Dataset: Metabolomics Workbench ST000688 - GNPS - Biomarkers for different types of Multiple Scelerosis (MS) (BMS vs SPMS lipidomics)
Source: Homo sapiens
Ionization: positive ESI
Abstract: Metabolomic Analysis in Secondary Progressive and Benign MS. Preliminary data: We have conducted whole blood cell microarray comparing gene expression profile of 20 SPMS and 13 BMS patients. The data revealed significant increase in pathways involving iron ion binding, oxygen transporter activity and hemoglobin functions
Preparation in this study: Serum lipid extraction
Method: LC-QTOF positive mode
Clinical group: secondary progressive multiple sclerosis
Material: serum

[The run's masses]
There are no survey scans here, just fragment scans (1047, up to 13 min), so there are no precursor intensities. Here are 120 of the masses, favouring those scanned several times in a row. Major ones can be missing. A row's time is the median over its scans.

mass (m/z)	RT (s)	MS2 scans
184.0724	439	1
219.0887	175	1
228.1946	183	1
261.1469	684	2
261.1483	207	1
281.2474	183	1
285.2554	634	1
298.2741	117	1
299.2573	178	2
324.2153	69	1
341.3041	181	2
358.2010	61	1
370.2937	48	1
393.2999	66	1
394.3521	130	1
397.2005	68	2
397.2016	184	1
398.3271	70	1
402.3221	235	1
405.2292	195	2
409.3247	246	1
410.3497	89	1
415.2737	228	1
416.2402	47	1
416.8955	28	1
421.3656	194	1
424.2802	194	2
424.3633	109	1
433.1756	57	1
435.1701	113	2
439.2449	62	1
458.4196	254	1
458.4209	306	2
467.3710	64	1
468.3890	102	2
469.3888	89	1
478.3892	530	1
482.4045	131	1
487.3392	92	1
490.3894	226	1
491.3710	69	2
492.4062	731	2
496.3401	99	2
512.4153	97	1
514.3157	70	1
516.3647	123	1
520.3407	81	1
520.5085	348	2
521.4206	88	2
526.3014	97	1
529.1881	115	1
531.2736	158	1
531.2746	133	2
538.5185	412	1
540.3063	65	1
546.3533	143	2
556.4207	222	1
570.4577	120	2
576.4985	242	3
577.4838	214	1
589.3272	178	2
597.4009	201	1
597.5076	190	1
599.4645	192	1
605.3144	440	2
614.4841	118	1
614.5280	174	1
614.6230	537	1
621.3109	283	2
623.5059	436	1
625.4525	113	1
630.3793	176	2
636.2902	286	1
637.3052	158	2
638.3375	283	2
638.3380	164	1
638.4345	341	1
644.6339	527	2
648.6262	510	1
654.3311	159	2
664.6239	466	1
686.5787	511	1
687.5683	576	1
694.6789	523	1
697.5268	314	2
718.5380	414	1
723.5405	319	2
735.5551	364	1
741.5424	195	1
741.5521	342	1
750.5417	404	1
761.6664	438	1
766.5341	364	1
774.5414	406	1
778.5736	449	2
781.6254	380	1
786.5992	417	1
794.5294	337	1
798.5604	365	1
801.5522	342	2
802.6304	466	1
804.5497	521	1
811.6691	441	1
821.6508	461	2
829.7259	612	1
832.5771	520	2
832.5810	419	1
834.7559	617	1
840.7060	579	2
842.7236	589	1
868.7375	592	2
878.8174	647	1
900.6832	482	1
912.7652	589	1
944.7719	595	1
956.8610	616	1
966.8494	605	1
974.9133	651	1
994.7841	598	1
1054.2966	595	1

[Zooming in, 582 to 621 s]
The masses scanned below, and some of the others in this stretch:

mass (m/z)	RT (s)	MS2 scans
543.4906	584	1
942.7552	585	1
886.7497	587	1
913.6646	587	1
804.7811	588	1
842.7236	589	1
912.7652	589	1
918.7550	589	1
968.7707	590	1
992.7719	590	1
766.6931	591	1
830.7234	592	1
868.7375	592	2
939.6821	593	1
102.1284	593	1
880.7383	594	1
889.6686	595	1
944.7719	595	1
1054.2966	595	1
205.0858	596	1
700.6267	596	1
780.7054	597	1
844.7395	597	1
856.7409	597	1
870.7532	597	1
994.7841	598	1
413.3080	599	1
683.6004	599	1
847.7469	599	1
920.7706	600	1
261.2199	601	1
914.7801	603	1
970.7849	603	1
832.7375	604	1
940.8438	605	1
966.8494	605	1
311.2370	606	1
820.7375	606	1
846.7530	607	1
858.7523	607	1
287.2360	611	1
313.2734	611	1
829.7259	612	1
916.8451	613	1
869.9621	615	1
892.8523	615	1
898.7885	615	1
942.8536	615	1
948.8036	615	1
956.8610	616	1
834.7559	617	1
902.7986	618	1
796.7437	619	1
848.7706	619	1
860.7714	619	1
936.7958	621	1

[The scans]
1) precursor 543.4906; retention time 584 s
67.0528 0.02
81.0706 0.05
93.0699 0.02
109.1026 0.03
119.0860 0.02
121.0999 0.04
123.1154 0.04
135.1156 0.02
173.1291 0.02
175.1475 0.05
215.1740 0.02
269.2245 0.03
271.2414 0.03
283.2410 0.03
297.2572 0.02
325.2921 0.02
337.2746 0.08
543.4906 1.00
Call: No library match. Ranked ion formulas (unconfirmed): C35H63N2O2+, score 0.20. Fragments with one fitting formula: 119.0860 C9H11+, 93.0699 C7H9+, 81.0706 C6H9+.

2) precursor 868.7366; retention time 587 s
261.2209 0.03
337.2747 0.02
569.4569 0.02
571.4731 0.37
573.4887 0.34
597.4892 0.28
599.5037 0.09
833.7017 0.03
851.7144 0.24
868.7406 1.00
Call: Lipid: TG 52:6 (C55H94O6, [M+NH4]+). Sum composition; the individual chains are not resolved.
Peak formulas, by exact mass: 868.7406: precursor; 851.7144: C55H95O6+ (NH3 lost); 833.7017: C55H93O5+ (H2O + NH3 lost); 599.5037: C39H67O4+; 597.4892: C39H65O4+; 573.4887: C37H65O4+; 571.4731: C37H63O4+; 569.4569: C37H61O4+; 337.2747: C21H37O3+; 261.2209: C18H29O+

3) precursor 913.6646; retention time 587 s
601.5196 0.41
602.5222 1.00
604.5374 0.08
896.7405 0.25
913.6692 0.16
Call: Tentative composition C57H94KO6+.
Peak formulas, by exact mass: 913.6692: precursor; 601.5196: C39H69O4+

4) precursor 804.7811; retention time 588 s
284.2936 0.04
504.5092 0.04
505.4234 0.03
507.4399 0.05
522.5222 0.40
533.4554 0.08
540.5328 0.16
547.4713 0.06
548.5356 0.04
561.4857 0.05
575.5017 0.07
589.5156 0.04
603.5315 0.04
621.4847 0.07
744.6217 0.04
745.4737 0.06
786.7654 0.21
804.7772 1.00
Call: Tentative composition C52H102NO4+. Confidence 0.53.
Possible structures for C52H101NO4 [M+H]+ (probability): 0.14 CCCCCCCCC=CCCCCCCCC(=O)OCC(NC(=O)CCCCCCCCCCCCCCC)C(O)CCCCCCCCCCCCCCC (in silico); 0.86 something else
Peak formulas, by exact mass: 804.7772: precursor; 786.7654: C52H100NO3+ (H2O lost); 548.5356: C36H70NO2+; 540.5328: C34H70NO3+; 522.5222: C34H68NO2+; 507.4399: C32H59O4+; 284.2936: C18H38NO+

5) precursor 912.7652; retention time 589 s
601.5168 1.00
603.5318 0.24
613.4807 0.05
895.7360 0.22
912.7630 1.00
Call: Tentative composition C57H102NO7+.
Peak formulas, by exact mass: 912.7630: precursor; 895.7360: C57H99O7+ (NH3 lost); 613.4807: C39H65O5+; 603.5318: C39H71O4+; 601.5168: C39H69O4+

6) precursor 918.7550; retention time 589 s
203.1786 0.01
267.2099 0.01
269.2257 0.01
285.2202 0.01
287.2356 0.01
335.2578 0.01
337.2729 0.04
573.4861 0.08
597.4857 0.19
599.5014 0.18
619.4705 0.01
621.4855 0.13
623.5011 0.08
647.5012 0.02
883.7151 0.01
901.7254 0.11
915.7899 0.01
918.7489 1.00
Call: [M+NH4]+ of TG 56:9, C59H96O6 (rule-based lipid annotation).
Peak formulas, by exact mass: 918.7489: precursor; 901.7254: C59H97O6+ (NH3 lost); 883.7151: C59H95O5+ (H2O + NH3 lost); 647.5012: C43H67O4+; 623.5011: C41H67O4+; 621.4855: C41H65O4+; 619.4705: C41H63O4+; 599.5014: C39H67O4+; 597.4857: C39H65O4+; 573.4861: C37H65O4+; 337.2729: C21H37O3+; 335.2578: C21H35O3+; 287.2356: C20H31O+; 285.2202: C20H29O+; 269.2257: C20H29+; 267.2099: C20H27+; 203.1786: C15H23+

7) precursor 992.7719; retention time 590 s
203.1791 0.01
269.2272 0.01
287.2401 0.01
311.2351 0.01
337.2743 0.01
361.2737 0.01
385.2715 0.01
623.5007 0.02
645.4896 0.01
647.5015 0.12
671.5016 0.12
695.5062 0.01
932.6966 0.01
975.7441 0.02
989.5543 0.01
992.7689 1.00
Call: triacylglycerol; TG 62:14; C65H98O6; [M+NH4]+.
Peak formulas, by exact mass: 992.7689: precursor; 975.7441: C65H99O6+ (NH3 lost); 695.5062: C47H67O4+; 671.5016: C45H67O4+; 647.5015: C43H67O4+; 623.5007: C41H67O4+; 385.2715: C25H37O3+; 361.2737: C23H37O3+; 337.2743: C21H37O3+; 311.2351: C22H31O+; 269.2272: C20H29+; 203.1791: C15H23+

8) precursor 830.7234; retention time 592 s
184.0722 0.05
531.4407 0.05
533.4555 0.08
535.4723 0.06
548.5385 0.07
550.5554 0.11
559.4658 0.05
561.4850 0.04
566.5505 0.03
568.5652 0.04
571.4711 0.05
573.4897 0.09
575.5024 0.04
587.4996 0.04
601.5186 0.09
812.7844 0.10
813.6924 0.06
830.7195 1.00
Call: Level 4: C52H96NO6+.
Peak formulas, by exact mass: 830.7195: precursor; 813.6924: C52H93O6+ (NH3 lost); 601.5186: C39H69O4+; 587.4996: C38H67O4+; 575.5024: C37H67O4+; 573.4897: C37H65O4+; 571.4711: C37H63O4+; 568.5652: C36H74NO3+; 566.5505: C36H72NO3+; 561.4850: C36H65O4+; 550.5554: C36H72NO2+; 548.5385: C36H70NO2+; 535.4723: C34H63O4+; 533.4555: C34H61O4+; 531.4407: C34H59O4+

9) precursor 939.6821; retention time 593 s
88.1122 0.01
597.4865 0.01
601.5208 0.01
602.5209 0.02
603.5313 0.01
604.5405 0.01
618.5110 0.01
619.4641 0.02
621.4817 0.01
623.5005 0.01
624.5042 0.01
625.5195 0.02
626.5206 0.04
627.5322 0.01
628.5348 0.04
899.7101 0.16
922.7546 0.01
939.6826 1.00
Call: Elutes with scan 6, and together they fit one molecule, C59H96O6, as [M+NH4]+ there and [M+K]+ here. That would make the ion C59H96KO6+.
Peak formulas, by exact mass: 939.6826: precursor; 899.7101: C59H95O6+ (HK lost); 628.5348: C43H73K+•; 627.5322: C41H71O4+; 626.5206: C43H71K+•; 619.4641: C43H64K+; 603.5313: C39H71O4+; 601.5208: C39H69O4+

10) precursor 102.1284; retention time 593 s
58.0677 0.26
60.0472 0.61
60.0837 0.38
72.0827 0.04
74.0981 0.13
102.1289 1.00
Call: Tentative composition C6H16N+. Much of the strong signal is not assigned to this ion.

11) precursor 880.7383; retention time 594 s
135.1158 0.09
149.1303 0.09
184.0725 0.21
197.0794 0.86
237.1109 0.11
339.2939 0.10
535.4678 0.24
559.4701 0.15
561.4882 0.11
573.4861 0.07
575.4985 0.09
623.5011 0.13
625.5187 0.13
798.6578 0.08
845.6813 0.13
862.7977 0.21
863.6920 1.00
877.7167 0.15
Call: Ion formula C56H98NO6+; adduct and structure open. Confidence 0.95. Class: Glycerolipids. This scan alone may not settle the call.
Peak formulas, by exact mass: 798.6578: C50H88NO6+ (C6H10 lost); 625.5187: C41H69O4+; 623.5011: C41H67O4+; 575.4985: C37H67O4+; 573.4861: C37H65O4+; 561.4882: C36H65O4+; 559.4701: C36H63O4+; 535.4678: C34H63O4+; 339.2939: C24H37N+•; 237.1109: C13H17O4+; 197.0794: C10H13O4+; 135.1158: C10H15+

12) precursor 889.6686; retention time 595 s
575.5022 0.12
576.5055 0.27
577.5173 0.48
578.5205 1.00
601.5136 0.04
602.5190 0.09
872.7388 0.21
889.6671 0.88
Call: Elutes with scan 2, and together they fit one molecule, C55H94O6, as [M+NH4]+ there and [M+K]+ here. So this ion is probably C55H94KO6+.
Peak formulas, by exact mass: 889.6671: precursor; 578.5205: C39H71K+•; 577.5173: C37H69O4+; 576.5055: C39H69K+•; 575.5022: C37H67O4+

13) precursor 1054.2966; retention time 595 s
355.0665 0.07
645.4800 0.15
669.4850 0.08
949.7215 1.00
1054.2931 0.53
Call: Reads as siloxane background ion. This scan alone may not settle the call. Confidence 0.93.

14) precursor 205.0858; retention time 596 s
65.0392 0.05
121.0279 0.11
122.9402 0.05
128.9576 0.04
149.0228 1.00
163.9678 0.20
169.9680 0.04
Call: Likely Monobutyl phthalate, CCCCOC(=O)c1ccccc1C(=O)O or a close isomer (C12H14O4, [M+H-H2O]+). Confidence 0.83.
Possible structures for C12H14O4 [M+H-H2O]+ (probability): 0.39 Monobutyl phthalate, CCCCOC(=O)c1ccccc1C(=O)O; 0.61 something else
Peak formulas, by exact mass: 149.0228: C8H5O3+ (C4H8 lost); 121.0279: C7H5O2+ (C5H8O lost); 65.0392: C5H5+

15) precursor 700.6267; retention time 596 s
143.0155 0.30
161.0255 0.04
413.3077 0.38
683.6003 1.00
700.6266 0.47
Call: Tentatively octadecyl 3-(3-octadecoxy-3-oxopropyl)sulfanylpropanoate, CCCCCCCCCCCCCCCCCCOC(=O)CCSCCC(=O)OCCCCCCCCCCCCCCCCCC or a related isomer (C42H82O4S, [M+NH4]+). Confidence 0.52.
Peak formulas, by exact mass: 700.6266: precursor; 683.6003: C42H83O4S+ (NH3 lost); 143.0155: C6H7O2S+

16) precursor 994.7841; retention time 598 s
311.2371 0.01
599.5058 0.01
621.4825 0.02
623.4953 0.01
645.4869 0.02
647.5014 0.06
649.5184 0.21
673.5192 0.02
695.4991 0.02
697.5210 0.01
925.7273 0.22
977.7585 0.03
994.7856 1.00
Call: triacylglycerol; TG 62:13; C65H100O6; [M+NH4]+.
Peak formulas, by exact mass: 994.7856: precursor; 977.7585: C65H101O6+ (NH3 lost); 925.7273: C61H97O6+ (C4H7N lost); 697.5210: C47H69O4+; 695.4991: C47H67O4+; 673.5192: C45H69O4+; 649.5184: C43H69O4+; 647.5014: C43H67O4+; 645.4869: C43H65O4+; 621.4825: C41H65O4+; 311.2371: C22H31O+

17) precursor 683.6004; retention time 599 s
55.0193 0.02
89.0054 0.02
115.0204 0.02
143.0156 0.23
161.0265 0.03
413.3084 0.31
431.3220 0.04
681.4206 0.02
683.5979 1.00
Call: Elutes with scan 15, and the two masses fit one molecule, C42H82O4S, as [M+NH4]+ there and [M+H]+ here. Tentatively octadecyl 3-(3-octadecoxy-3-oxopropyl)sulfanylpropanoate, CCCCCCCCCCCCCCCCCCOC(=O)CCSCCC(=O)OCCCCCCCCCCCCCCCCCC or a related isomer (C42H82O4S, [M+H]+). Confidence 0.61.
Peak formulas, by exact mass: 683.5979: precursor; 413.3084: C24H45O3S+; 161.0265: C6H9O3S+; 143.0156: C6H7O2S+; 115.0204: C5H7OS+; 89.0054: C3H5OS+

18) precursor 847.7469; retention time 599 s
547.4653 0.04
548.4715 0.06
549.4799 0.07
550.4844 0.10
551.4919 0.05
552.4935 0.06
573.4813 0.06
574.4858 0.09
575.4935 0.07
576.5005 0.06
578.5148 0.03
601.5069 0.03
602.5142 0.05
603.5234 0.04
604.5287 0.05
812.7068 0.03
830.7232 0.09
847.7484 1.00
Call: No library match. No formula scored well. Losses from the precursor: NH3 to 830.7232, H2O + NH3 to 812.7068.

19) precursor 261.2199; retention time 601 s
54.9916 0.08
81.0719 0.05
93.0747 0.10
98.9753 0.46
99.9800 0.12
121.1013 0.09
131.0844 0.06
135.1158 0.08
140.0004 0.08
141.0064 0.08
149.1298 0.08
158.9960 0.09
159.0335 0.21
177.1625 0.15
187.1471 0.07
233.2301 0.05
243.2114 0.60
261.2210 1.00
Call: Tentative composition C18H29O+.

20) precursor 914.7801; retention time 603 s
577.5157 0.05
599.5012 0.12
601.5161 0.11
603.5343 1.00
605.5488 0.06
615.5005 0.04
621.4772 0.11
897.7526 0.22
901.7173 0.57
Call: Tentative composition C57H104NO7+.
Peak formulas, by exact mass: 897.7526: C57H101O7+ (NH3 lost); 615.5005: C39H67O5+; 605.5488: C39H73O4+; 603.5343: C39H71O4+; 601.5161: C39H69O4+; 599.5012: C39H67O4+; 577.5157: C37H69O4+

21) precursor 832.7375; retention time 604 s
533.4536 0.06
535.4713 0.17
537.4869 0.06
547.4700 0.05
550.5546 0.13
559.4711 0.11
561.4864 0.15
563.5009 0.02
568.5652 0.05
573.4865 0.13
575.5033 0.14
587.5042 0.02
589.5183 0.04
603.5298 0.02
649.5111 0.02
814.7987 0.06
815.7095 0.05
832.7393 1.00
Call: Ion formula C52H98NO6+; adduct and structure open. Confidence 1.00.
Peak formulas, by exact mass: 832.7393: precursor; 815.7095: C52H95O6+ (NH3 lost); 603.5298: C39H71O4+; 589.5183: C38H69O4+; 587.5042: C38H67O4+; 575.5033: C37H67O4+; 573.4865: C37H65O4+; 568.5652: C36H74NO3+; 563.5009: C36H67O4+; 561.4864: C36H65O4+; 559.4711: C36H63O4+; 550.5546: C36H72NO2+; 547.4700: C35H63O4+; 537.4869: C34H65O4+; 535.4713: C34H63O4+; 533.4536: C34H61O4+

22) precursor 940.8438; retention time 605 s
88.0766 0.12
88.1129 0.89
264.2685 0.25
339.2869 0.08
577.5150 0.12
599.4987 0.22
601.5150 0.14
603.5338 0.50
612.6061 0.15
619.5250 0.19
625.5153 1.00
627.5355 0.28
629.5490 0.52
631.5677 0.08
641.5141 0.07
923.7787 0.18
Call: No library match. No formula scored well. Fragments with one fitting formula: 88.1129 C5H14N+, 88.0766 C4H10NO+.

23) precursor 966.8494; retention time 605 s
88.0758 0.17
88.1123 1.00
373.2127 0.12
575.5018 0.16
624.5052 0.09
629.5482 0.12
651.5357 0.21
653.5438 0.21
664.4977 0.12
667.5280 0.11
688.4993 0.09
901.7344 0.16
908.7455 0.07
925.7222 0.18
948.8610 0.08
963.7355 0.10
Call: Ion formula C62H112NO6+; adduct and structure open. Confidence 1.00.
Peak formulas, by exact mass: 667.5280: C43H71O5+; 651.5357: C43H71O4+; 629.5482: C41H73O4+; 575.5018: C37H67O4+

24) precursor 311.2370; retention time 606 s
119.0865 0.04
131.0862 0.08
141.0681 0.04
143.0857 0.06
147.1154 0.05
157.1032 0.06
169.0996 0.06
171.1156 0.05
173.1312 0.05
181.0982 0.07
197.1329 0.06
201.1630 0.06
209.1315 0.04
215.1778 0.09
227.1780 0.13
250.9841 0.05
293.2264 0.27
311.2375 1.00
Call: A weak lead: FA 22:6, C22H32O2, [M+H-H2O]+. Confidence 0.63.
Peak formulas, by exact mass: 311.2375: precursor; 293.2264: C22H29+ (H2O lost); 227.1780: C17H23+ (C5H8O lost); 215.1778: C16H23+ (C6H8O lost); 209.1315: C16H17+; 201.1630: C15H21+; 197.1329: C15H17+; 173.1312: C13H17+; 171.1156: C13H15+; 169.0996: C13H13+; 147.1154: C11H15+; 143.0857: C11H11+; 131.0862: C10H11+; 119.0865: C9H11+

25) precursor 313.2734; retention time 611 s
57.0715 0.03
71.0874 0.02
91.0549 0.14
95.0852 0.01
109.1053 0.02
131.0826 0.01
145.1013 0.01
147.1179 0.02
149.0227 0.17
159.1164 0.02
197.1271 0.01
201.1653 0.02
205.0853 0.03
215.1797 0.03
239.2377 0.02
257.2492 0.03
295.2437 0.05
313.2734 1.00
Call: Ion formula C19H37O3+; adduct and structure open.

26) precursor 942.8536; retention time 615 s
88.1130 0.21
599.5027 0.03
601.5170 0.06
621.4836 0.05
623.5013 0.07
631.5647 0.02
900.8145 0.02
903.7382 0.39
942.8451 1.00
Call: Tentative composition C60H112NO6+.

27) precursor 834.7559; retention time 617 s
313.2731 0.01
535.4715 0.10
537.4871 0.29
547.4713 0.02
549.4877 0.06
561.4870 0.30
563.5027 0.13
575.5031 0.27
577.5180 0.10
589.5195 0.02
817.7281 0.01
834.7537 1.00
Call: Lipid: TG 49:2 (C52H96O6, [M+NH4]+).
Peak formulas, by exact mass: 834.7537: precursor; 817.7281: C52H97O6+ (NH3 lost); 589.5195: C38H69O4+; 577.5180: C37H69O4+; 575.5031: C37H67O4+; 563.5027: C36H67O4+; 561.4870: C36H65O4+; 549.4877: C35H65O4+; 547.4713: C35H63O4+; 537.4871: C34H65O4+; 535.4715: C34H63O4+; 313.2731: C19H37O3+

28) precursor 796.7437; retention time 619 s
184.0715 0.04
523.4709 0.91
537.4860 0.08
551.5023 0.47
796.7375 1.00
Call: Tentative composition C49H98NO6+.
Peak formulas, by exact mass: 796.7375: precursor; 551.5023: C35H67O4+; 537.4860: C34H65O4+; 523.4709: C33H63O4+

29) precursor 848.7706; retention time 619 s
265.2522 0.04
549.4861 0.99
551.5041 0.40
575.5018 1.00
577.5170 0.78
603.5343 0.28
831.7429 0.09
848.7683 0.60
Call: [M+NH4]+ of TG 50:2, C53H98O6 (rule-based lipid annotation).
Peak formulas, by exact mass: 848.7683: precursor; 831.7429: C53H99O6+ (NH3 lost); 603.5343: C39H71O4+; 577.5170: C37H69O4+; 575.5018: C37H67O4+; 551.5041: C35H67O4+; 549.4861: C35H65O4+; 265.2522: C18H33O+

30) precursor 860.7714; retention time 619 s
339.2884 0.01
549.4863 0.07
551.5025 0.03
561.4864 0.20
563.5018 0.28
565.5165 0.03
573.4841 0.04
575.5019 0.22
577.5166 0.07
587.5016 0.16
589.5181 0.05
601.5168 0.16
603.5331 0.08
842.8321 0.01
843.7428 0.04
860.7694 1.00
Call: triacylglycerol; TG 51:3; C54H98O6; [M+NH4]+.
Peak formulas, by exact mass: 860.7694: precursor; 843.7428: C54H99O6+ (NH3 lost); 603.5331: C39H71O4+; 601.5168: C39H69O4+; 589.5181: C38H69O4+; 587.5016: C38H67O4+; 577.5166: C37H69O4+; 575.5019: C37H67O4+; 573.4841: C37H65O4+; 565.5165: C36H69O4+; 563.5018: C36H67O4+; 561.4864: C36H65O4+; 551.5025: C35H67O4+; 549.4863: C35H65O4+; 339.2884: C21H39O3+

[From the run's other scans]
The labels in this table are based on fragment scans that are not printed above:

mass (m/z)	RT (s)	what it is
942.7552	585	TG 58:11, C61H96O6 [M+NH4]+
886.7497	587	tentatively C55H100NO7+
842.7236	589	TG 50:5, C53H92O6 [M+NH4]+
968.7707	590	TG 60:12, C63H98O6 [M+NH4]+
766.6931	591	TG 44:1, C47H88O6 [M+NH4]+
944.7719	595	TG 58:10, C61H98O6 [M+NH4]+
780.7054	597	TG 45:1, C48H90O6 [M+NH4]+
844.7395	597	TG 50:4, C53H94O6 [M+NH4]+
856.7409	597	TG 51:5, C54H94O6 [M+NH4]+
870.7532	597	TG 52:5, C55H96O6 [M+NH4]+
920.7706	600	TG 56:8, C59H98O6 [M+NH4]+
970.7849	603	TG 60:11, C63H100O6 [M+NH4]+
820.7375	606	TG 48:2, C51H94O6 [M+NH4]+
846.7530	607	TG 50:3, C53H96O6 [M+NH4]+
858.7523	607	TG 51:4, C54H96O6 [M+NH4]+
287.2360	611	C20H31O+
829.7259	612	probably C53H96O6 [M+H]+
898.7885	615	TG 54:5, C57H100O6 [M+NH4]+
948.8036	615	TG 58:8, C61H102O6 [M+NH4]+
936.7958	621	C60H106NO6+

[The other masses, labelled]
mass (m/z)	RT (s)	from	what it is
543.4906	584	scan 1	not assigned
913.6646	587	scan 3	tentatively C57H94KO6+
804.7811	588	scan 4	tentatively C52H102NO4+
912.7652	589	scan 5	tentatively C57H102NO7+
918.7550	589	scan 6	TG 56:9, C59H96O6 [M+NH4]+
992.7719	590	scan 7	TG 62:14, C65H98O6 [M+NH4]+
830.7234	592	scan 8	C52H96NO6+
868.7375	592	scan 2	TG 52:6, C55H94O6 [M+NH4]+
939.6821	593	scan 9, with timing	probably [M+K]+ of the molecule that gives 918.7550 (TG 56:9)
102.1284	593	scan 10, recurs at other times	tentatively C6H16N+ (the spectrum may be mixed) (perhaps background, or a peak's tail)
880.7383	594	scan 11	probably C56H98NO6+
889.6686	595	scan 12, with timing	probably [M+K]+ of the molecule that gives 868.7375 (TG 52:6)
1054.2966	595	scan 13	probably a siloxane background ion
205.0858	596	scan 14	likely Monobutyl phthalate or an isomer, C12H14O4 [M+H-H2O]+, usually a lab contaminant
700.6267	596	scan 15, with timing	probably [M+NH4]+ of the molecule that gives 683.6004 (C42H82O4S), usually a lab contaminant
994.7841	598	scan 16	TG 62:13, C65H100O6 [M+NH4]+
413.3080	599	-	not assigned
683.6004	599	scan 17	tentatively octadecyl 3-(3-octadecoxy-3-oxopropyl)sulfanylpropanoate or an isomer, C42H82O4S [M+H]+, usually a lab contaminant
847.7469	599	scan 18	not assigned
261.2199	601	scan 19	tentatively C18H29O+
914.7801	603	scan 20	tentatively C57H104NO7+
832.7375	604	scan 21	C52H98NO6+
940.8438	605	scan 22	not assigned
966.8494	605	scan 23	C62H112NO6+
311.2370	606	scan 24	tentatively FA 22:6, C22H32O2 [M+H-H2O]+
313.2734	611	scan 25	probably C19H37O3+
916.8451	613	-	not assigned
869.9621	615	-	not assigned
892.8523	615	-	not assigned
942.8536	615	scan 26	tentatively C60H112NO6+
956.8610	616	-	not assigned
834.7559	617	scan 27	TG 49:2, C52H96O6 [M+NH4]+
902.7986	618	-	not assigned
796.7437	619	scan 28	tentatively C49H98NO6+
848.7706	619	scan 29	TG 50:2, C53H98O6 [M+NH4]+
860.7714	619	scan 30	TG 51:3, C54H98O6 [M+NH4]+

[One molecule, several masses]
- At 589 s, 2 masses probably come from one molecule, TG 56:9 (C59H96O6): 918.7550 [M+NH4]+ and 939.6821 [M+K]+.
- At 592 s, 2 masses probably come from one molecule, TG 52:6 (C55H94O6): 868.7375 [M+NH4]+ and 889.6686 [M+K]+.
- At 599 s, 2 masses probably come from one molecule, tentatively octadecyl 3-(3-octadecoxy-3-oxopropyl)sulfanylpropanoate or an isomer (C42H82O4S), usually a lab contaminant: 683.6004 [M+H]+ and 700.6267 [M+NH4]+.